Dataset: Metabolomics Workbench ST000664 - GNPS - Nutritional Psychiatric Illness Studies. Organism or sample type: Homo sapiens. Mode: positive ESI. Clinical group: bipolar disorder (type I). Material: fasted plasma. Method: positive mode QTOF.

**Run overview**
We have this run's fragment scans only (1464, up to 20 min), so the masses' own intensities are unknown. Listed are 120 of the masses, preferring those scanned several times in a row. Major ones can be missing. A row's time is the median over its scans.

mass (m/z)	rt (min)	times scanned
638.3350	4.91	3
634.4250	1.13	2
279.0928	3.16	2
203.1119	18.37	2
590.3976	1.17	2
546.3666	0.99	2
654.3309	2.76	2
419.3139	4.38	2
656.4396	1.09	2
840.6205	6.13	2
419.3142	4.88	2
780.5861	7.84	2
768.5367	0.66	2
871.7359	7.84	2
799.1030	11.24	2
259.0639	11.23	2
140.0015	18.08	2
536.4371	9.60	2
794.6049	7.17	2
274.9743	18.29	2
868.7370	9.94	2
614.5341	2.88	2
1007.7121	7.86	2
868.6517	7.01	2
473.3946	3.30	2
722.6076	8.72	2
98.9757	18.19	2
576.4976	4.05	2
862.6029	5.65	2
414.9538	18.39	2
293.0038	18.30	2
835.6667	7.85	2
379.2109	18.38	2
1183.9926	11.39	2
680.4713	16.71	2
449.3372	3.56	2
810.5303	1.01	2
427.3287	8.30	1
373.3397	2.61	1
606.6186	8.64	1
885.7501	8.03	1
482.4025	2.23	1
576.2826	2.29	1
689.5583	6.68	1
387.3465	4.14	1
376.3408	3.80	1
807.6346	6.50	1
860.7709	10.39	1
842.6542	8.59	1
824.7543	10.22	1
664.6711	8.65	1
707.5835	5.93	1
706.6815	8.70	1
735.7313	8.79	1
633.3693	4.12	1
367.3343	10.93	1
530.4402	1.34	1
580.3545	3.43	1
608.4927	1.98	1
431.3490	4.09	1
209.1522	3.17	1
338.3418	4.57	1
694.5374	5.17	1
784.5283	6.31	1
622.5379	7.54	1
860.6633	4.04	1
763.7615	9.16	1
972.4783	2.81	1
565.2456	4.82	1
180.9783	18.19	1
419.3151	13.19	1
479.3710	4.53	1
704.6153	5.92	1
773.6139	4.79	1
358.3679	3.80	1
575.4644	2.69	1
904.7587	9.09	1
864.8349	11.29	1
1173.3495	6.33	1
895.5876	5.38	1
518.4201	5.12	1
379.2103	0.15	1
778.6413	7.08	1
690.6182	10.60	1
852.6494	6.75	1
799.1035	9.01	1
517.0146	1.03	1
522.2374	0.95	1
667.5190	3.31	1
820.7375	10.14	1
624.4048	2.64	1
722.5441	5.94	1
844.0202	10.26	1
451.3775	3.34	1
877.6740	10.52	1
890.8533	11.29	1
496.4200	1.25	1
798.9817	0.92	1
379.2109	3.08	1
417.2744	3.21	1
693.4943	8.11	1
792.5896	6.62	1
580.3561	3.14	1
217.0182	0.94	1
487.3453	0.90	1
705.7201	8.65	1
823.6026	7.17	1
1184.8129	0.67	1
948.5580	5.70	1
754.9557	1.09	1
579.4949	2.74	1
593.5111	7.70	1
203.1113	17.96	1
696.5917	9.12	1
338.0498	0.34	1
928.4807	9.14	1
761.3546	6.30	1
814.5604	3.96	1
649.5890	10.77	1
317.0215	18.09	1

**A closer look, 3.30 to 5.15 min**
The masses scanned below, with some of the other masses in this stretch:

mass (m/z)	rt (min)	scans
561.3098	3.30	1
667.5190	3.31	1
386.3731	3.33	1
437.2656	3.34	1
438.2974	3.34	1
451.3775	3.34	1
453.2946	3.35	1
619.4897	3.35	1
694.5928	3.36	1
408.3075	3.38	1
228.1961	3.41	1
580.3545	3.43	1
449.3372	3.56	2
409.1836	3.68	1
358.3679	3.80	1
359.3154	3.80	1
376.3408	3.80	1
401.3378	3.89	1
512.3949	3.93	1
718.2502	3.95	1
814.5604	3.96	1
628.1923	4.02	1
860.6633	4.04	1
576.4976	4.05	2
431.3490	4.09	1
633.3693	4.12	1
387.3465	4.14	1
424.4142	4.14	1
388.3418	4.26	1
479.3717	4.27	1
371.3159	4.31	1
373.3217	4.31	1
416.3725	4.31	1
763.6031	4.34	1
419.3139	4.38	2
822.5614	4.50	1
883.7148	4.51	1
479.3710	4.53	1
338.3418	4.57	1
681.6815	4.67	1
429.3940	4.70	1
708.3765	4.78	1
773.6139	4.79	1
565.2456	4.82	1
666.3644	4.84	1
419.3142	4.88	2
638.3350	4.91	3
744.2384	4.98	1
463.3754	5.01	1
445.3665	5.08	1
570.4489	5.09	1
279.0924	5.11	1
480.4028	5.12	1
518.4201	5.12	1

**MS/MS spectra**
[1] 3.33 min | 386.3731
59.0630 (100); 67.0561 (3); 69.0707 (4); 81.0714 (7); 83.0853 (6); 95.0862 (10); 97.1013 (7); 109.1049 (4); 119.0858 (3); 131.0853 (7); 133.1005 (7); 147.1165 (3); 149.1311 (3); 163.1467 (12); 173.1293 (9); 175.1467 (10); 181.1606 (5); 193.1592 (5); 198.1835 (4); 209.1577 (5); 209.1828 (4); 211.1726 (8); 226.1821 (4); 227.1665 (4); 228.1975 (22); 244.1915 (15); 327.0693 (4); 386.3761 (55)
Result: Fragments with one fitting formula: 131.0853 C10H11+, 97.1013 C7H13+, 95.0862 C7H11+, 83.0853 C6H11+.

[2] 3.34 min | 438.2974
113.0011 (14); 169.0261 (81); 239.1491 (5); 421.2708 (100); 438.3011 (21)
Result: Best ion formula, uncertain: C21H45NO6P+. The call may need more than this one scan.
Peaks: 113.0011 = CH6O4P+; 169.0261 = C4H10O5P+; 421.2708 = C21H42O6P+ (NH3 lost); 438.3011 = C21H45NO6P+ (precursor)

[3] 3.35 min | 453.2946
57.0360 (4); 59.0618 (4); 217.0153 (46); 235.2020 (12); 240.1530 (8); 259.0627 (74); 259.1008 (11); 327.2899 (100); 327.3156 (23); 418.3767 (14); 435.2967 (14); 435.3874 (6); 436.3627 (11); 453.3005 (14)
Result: Best ion formula, uncertain: C22H46O7P+. A better scan would help confirm this.

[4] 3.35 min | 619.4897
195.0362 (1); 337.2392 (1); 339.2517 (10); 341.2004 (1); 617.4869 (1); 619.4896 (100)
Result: Best ion formula, uncertain: C36H68NaO6+.
Peaks: 337.2392 = C20H33O4+; 619.4896 = C36H68NaO6+ (precursor)

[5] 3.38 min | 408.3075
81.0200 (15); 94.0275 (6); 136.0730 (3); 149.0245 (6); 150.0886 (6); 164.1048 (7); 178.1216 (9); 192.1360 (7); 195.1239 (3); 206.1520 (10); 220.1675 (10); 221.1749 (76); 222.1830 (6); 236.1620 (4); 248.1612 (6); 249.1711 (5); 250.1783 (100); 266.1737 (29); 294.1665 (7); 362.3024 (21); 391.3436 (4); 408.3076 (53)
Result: Best ion formula, uncertain: C22H43NNaO4+. This ion alone may not settle the call.
Peaks: 94.0275 = C3H5NNaO+; 150.0886 = C7H13NNaO+; 164.1048 = C8H15NNaO+; 178.1216 = C9H17NNaO+; 192.1360 = C10H19NNaO+; 206.1520 = C11H21NNaO+; 220.1675 = C12H23NNaO+; 221.1749 = C11H25O4+; 222.1830 = C12H25NNaO+; 236.1620 = C12H23NNaO2+; 248.1612 = C13H23NNaO2+; 250.1783 = C13H25NNaO2+; 266.1737 = C13H25NNaO3+; 294.1665 = C14H25NNaO4+; 362.3024 = C21H41NNaO2+ (CH2O2 lost); 408.3076 = C22H43NNaO4+ (precursor)

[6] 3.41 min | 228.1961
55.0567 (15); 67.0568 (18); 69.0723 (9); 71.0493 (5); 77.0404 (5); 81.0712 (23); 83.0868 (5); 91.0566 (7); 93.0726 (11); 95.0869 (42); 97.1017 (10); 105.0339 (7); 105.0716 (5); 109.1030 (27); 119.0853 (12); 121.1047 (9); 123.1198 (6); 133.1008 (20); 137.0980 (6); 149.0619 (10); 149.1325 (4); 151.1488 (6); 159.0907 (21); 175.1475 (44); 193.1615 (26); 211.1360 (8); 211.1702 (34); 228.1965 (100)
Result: Ion formula C13H26NO2+; adduct and structure open. A better scan would help confirm this.

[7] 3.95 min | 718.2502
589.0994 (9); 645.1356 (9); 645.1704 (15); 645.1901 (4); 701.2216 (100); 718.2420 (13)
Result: Formula C24H45N3O20 ([M+Na]+), rings plus double bonds: 4. No structure assigned.
Peaks: 589.0994 = C16H26N2NaO20+; 645.1704 = C21H36NNaO20+•; 701.2216 = C24H42N2NaO20+ (NH3 lost)

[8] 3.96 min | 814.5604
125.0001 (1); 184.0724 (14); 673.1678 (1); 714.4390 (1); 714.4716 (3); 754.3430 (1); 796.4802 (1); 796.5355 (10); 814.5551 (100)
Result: Ion C44H81NO10P+, likely [M+H]+ of C44H80NO10P; structure open. Class: Glycerophospholipids.
Peaks: 125.0001 = C2H6O4P+; 714.4390 = C37H65NO10P+; 714.4716 = C38H69NO9P+; 814.5551 = C44H81NO10P+ (precursor)

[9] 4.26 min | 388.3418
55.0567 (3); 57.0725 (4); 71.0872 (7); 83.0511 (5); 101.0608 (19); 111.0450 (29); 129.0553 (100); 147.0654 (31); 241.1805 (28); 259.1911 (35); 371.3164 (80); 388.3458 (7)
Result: Ion formula C22H46NO4+; adduct and structure open.
Peaks: 101.0608 = C5H9O2+; 111.0450 = C6H7O2+; 129.0553 = C6H9O3+; 147.0654 = C6H11O4+; 259.1911 = C14H27O4+; 371.3164 = C22H43O4+ (NH3 lost); 388.3458 = C22H46NO4+ (precursor)

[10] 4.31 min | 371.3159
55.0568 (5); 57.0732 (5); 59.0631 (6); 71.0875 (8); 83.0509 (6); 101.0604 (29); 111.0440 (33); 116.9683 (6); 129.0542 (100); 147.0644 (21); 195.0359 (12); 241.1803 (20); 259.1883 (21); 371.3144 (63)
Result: Neutral formula C22H42O4 ([M+H]+); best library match Di(2-ethylhexyl) adipate, SMILES CCCCC(CC)COC(=O)CCCCC(=O)OCC(CC)CCCC. Compound class: Lipids and lipid-like molecules > Fatty Acyls.
Peaks: 101.0604 = C5H9O2+; 111.0440 = C6H7O2+; 129.0542 = C6H9O3+; 241.1803 = C14H25O3+ (piece *C(=O)CCCCC(=O)OCC(CC)CCCC); 371.3144 = C22H43O4+ (precursor)

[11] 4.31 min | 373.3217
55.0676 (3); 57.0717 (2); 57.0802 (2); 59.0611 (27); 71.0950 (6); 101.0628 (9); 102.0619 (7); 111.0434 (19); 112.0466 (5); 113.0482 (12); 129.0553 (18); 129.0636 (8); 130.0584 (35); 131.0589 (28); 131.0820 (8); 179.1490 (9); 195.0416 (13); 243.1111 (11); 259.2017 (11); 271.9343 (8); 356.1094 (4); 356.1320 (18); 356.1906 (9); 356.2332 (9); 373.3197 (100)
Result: Ion formula C22H43O4+; adduct and structure open. What was isolated is the M+2 isotope of that ion.

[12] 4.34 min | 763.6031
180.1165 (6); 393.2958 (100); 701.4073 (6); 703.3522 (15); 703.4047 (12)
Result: Appears at about the same time as scan 10, and together they fit one molecule, C22H42O4, as [M+H]+ there and [2M+Na]+ here. Tentatively Di(2-ethylhexyl) adipate, CCCCC(CC)COC(=O)CCCCC(=O)OCC(CC)CCCC (C22H42O4, [2M+Na]+). This ion alone may not settle the call.
Peaks: 393.2958 = C22H42NaO4+

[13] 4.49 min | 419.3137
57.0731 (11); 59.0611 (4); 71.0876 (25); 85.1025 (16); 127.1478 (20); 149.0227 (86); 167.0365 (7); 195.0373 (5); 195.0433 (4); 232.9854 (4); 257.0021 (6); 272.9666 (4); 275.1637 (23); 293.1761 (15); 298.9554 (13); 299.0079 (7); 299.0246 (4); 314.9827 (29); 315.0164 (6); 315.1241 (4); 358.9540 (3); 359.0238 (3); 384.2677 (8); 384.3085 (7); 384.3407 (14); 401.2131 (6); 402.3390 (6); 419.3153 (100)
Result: Ion C26H43O4+, likely [M+H]+ of C26H42O4; structure open.
Candidates for C26H42O4 [M+H]+, with the chance of each: Diisononyl phthalate, CC(C)CCCCCCOC(=O)c1ccccc1C(=O)OCCCCCCC(C)C (0.12); Bis(3,5,5-trimethylhexyl) phthalate, CC(CCOC(=O)c1ccccc1C(=O)OCCC(C)CC(C)(C)C)CC(C)(C)C (0.09); bis(4,5,5-trimethylhexyl) benzene-1,2-dicarboxylate, CC(CCCOC(=O)c1ccccc1C(=O)OCCCC(C)C(C)(C)C)C(C)(C)C (0.05); bis(3,4,4-trimethylhexyl) benzene-1,2-dicarboxylate, CCC(C)(C)C(C)CCOC(=O)c1ccccc1C(=O)OCCC(C)C(C)(C)CC (0.04); bis(4,6-dimethylheptyl) benzene-1,2-dicarboxylate, CC(C)CC(C)CCCOC(=O)c1ccccc1C(=O)OCCCC(C)CC(C)C (0.03); other (0.67)
Peaks: 85.1025 = C6H13+; 127.1478 = C9H19+; 149.0227 = C8H5O3+; 275.1637 = C17H23O3+; 293.1761 = C17H25O4+; 419.3153 = C26H43O4+ (precursor)

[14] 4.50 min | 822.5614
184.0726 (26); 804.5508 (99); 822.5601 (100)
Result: Probably PC 38:6;O, C46H80NO9P, as [M+H]+.
Peaks: 184.0726 = C5H15NO4P+; 804.5508 = C46H79NO8P+ (H2O lost); 822.5601 = C46H81NO9P+ (precursor)

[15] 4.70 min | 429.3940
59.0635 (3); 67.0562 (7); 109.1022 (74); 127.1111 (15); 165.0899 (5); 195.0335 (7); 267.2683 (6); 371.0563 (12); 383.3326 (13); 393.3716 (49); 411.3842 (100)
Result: Ion C26H53O4+, likely [M+H]+ of C26H52O4; structure open. Class: Fatty Acyls.
Peaks: 109.1022 = C8H13+; 127.1111 = C8H15O+; 267.2683 = C18H35O+; 393.3716 = C26H49O2+ (2 H2O lost); 411.3842 = C26H51O3+ (H2O lost)

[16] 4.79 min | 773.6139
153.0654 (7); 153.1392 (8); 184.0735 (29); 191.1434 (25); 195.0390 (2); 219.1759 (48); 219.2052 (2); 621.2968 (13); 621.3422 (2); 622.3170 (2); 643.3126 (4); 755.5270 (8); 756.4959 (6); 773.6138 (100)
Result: Tentatively the lipid SM 38:2;O3 (C43H85N2O7P, [M+H]+).
Peaks: 153.0654 = C7H9N2O2+; 153.1392 = C9H17N2+; 184.0735 = C5H15NO4P+; 191.1434 = C13H19O+; 219.1759 = C15H23O+; 773.6138 = C43H86N2O7P+ (precursor)

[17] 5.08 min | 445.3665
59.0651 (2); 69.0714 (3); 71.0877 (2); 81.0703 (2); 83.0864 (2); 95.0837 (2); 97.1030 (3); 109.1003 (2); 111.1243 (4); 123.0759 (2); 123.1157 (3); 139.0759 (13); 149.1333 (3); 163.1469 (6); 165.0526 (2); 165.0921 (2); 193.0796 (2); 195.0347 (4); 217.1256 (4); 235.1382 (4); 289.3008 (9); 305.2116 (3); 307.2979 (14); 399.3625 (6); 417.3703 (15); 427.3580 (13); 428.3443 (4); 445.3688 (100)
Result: Ion formula C29H49O3+; adduct and structure open. A better scan would help confirm this.

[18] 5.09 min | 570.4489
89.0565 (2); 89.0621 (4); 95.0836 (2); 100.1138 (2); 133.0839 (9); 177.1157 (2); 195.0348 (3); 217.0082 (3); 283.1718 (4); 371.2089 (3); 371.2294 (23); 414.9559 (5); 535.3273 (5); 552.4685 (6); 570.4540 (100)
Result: Best ion formula, uncertain: C36H60NO4+.

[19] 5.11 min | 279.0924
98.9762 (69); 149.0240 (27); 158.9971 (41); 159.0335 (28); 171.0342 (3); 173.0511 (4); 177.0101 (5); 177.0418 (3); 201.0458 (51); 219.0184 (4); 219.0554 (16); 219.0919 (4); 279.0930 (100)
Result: Ion formula C18H16OP+; adduct and structure open. Much of the strong signal is not assigned to this ion.

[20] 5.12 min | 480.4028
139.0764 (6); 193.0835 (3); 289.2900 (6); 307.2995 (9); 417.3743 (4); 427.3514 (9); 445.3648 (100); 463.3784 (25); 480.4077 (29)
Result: Ion formula C29H54NO4+; adduct and structure open. This ion alone may not settle the call.

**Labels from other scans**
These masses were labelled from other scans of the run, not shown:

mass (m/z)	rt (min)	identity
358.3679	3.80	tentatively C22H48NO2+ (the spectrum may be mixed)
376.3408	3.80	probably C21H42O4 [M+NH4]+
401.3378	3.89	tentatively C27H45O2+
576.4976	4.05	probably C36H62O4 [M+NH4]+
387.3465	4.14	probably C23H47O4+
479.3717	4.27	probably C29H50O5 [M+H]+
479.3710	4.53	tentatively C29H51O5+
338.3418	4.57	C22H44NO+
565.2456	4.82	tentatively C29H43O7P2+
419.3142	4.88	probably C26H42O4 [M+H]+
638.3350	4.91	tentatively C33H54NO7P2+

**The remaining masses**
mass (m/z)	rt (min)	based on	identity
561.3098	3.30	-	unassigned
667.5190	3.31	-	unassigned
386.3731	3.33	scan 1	unassigned
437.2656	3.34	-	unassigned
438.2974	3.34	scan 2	tentatively C21H45NO6P+
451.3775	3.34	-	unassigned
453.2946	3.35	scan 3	tentatively C22H46O7P+
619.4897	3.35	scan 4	tentatively C36H68NaO6+
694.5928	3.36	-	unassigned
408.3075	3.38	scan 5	tentatively C22H43NNaO4+
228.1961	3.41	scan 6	probably C13H26NO2+
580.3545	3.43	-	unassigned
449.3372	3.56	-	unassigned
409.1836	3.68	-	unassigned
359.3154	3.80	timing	probably [M+H]+ of the molecule that gives 376.3408 (C21H42O4)
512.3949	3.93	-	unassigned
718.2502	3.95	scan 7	probably C24H45N3O20 [M+Na]+
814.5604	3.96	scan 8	probably C44H80NO10P [M+H]+
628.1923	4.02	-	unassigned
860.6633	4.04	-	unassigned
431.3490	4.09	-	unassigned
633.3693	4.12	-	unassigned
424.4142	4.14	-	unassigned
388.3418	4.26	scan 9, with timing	probably [M+NH4]+ of the molecule that gives 371.3159 (putatively Di(2-ethylhexyl) adipate), usually a lab contaminant
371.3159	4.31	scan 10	putatively Di(2-ethylhexyl) adipate, C22H42O4 [M+H]+, usually a lab contaminant
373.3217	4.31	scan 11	perhaps an isotope peak of C22H43O4+
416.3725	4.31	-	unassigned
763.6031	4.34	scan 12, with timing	probably [2M+Na]+ of the molecule that gives 371.3159 (putatively Di(2-ethylhexyl) adipate), usually a lab contaminant
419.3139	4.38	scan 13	probably C26H42O4 [M+H]+
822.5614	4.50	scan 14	likely PC 38:6;O, C46H80NO9P [M+H]+
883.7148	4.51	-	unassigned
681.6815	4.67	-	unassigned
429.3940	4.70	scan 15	probably C26H52O4 [M+H]+
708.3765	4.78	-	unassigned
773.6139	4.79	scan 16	tentatively SM 38:2;O3, C43H85N2O7P [M+H]+
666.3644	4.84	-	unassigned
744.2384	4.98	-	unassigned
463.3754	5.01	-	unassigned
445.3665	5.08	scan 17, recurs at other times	probably C29H49O3+ (perhaps background, or a peak's tail)
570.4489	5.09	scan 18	tentatively C36H60NO4+
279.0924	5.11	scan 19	probably C18H16OP+ (the spectrum may be mixed)
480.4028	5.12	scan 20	probably C29H54NO4+
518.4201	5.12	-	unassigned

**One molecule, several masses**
- At 3.80 min, 2 masses probably come from one molecule, C21H42O4: 376.3408 [M+NH4]+ and 359.3154 [M+H]+.
- At 4.31 min, 3 masses probably come from one molecule, putatively Di(2-ethylhexyl) adipate (C22H42O4), usually a lab contaminant: 371.3159 [M+H]+, 388.3418 [M+NH4]+ and 763.6031 [2M+Na]+.